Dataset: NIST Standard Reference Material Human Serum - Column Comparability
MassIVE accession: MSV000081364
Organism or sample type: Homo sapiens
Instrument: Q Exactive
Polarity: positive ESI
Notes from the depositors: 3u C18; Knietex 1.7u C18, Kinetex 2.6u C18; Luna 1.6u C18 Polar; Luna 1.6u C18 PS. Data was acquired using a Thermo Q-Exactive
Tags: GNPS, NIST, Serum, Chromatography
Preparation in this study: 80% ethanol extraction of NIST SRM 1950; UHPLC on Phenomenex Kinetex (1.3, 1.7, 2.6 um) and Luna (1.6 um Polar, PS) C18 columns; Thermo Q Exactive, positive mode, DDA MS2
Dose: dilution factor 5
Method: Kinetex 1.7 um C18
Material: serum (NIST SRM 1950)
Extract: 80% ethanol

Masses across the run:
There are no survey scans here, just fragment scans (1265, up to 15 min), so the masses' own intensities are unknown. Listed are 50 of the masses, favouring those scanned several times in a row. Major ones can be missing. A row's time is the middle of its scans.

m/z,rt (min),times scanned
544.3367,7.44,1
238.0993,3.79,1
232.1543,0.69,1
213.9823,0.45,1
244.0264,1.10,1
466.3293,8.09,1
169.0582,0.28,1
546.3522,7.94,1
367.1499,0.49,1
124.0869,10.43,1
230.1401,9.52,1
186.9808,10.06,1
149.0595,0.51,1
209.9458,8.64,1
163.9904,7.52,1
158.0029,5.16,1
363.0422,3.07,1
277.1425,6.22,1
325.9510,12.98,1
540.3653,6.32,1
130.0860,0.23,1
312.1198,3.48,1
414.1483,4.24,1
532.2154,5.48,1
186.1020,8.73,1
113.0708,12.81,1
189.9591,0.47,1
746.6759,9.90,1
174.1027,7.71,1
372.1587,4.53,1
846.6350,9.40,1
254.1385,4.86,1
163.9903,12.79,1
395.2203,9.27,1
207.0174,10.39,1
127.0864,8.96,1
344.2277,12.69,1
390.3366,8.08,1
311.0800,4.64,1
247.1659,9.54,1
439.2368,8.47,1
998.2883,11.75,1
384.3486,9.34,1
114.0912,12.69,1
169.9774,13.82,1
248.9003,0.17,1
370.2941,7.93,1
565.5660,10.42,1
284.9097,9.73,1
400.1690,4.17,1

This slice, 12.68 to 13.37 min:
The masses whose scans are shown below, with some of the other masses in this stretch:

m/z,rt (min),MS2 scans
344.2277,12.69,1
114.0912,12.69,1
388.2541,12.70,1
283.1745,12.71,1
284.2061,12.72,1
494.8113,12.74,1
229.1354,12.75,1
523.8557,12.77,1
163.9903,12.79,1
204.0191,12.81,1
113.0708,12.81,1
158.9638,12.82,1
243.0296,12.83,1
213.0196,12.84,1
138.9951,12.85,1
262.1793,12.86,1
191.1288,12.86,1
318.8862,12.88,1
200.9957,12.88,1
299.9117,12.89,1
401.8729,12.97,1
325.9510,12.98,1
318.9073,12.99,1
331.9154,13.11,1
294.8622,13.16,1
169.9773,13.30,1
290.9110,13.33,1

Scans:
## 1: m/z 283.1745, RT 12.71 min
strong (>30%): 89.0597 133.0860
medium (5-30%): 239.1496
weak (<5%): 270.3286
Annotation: Likely Hexaethylene glycol, OCCOCCOCCOCCOCCOCCO (C12H26O7, [M+H]+). Estimated probability 0.89.
Peak assignments: 89.0597 C4H9O2+ | 133.0860 C6H13O3+ | 239.1496 C10H23O6+ loss of C2H4O
Structure candidates for C12H26O7 [M+H]+, most likely first: Hexaethylene glycol, OCCOCCOCCOCCOCCOCCO, p=0.89 | other, p=0.11

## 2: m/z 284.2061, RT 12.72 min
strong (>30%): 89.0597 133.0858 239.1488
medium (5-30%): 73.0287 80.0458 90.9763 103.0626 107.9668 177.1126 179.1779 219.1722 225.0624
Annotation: [M+NH4]+ of C12H26O6; best candidate, uncertain: 3,6,9,12,15-Pentaoxaheptadecan-1-ol, CCOCCOCCOCCOCCOCCO. Estimated probability 0.53.
Peak assignments: 73.0287 C3H5O2+ | 89.0597 C4H9O2+ | 133.0858 C6H13O3+ | 239.1488 C10H23O6+ loss of C2H7N
Structure candidates for C12H26O6 [M+NH4]+, most likely first: 3,6,9,12,15-Pentaoxaheptadecan-1-ol, CCOCCOCCOCCOCCOCCO, p=0.53 | other, p=0.47

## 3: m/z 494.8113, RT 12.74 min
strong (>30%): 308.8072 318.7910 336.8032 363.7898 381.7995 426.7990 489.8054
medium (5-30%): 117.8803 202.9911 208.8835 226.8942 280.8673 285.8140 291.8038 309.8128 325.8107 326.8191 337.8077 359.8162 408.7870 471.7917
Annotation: Reads as inorganic or metal-containing ion. Estimated probability 0.80.

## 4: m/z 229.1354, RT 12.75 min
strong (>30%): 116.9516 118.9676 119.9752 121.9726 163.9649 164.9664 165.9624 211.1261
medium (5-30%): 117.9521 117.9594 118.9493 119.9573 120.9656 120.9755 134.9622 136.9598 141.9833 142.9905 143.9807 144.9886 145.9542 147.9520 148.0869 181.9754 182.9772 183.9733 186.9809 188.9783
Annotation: Losses from the precursor: H2O to 211.1261.

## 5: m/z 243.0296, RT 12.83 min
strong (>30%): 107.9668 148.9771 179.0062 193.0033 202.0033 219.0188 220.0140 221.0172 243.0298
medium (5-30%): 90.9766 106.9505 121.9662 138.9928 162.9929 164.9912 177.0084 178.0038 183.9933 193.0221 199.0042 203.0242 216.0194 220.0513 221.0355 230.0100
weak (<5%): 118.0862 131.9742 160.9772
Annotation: Reads as iron adduct ion (FeC7H13N3O3+). Estimated probability 0.78.

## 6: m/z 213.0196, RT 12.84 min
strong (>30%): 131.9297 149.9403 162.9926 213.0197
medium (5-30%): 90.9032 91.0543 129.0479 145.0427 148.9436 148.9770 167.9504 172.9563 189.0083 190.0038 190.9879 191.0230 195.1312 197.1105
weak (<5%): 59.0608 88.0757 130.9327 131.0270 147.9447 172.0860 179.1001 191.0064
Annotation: Reads as iron adduct ion (FeC6H11N3O2+). Estimated probability 0.89.

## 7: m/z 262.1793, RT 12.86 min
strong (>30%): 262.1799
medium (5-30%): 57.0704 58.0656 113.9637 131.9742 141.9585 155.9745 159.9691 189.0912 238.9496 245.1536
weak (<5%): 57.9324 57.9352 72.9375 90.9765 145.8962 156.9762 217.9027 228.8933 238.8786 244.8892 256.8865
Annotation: The ion is C16H24NO2+. A better scan would help confirm this.

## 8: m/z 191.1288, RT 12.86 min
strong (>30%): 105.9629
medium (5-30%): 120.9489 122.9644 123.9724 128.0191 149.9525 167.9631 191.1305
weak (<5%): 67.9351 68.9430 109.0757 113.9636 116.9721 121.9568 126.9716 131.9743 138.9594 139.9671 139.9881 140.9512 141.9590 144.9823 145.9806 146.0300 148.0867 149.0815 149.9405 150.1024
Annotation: Tentative composition C10H15N4+. A better scan would help confirm this. Some main peaks are unassigned, so the spectrum may be mixed.

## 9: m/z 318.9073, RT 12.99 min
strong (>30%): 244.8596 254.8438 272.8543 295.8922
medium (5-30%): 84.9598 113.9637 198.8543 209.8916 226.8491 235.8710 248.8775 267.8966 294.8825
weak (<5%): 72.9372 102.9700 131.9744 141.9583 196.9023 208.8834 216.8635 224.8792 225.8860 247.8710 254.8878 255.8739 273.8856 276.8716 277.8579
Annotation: Reads as inorganic or metal-containing ion. Estimated probability 0.80.

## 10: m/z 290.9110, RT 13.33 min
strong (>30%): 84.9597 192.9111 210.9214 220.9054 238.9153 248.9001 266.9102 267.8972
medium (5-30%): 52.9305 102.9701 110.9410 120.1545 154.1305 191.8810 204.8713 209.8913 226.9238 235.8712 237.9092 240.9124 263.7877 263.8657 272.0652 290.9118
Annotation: Reads as inorganic or metal-containing ion. Estimated probability 0.80.

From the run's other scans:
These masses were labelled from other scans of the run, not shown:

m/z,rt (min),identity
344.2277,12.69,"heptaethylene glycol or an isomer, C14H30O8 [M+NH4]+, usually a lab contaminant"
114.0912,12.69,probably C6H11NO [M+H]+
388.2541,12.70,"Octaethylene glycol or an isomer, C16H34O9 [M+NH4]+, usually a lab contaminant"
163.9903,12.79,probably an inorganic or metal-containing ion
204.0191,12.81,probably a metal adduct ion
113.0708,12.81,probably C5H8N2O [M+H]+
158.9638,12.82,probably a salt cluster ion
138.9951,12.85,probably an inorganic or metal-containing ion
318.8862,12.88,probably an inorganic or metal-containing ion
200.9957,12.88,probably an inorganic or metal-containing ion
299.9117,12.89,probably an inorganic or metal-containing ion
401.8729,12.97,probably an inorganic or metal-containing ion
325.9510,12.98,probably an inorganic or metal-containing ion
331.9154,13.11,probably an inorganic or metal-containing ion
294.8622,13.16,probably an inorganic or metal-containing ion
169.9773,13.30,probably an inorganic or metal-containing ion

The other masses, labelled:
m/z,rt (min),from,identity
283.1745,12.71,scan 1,"likely Hexaethylene glycol, C12H26O7 [M+H]+, usually a lab contaminant"
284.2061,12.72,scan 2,"tentatively 3,6,9,12,15-Pentaoxaheptadecan-1-ol, C12H26O6 [M+NH4]+, usually a lab contaminant"
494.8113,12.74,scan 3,probably an inorganic or metal-containing ion
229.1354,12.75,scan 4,unlabelled
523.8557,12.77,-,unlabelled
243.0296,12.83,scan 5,probably an iron adduct ion
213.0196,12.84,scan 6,probably an iron adduct ion
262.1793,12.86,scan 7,probably C16H24NO2+
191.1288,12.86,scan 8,tentatively C10H15N4+ (the spectrum may be mixed)
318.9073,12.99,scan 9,probably an inorganic or metal-containing ion
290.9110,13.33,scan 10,probably an inorganic or metal-containing ion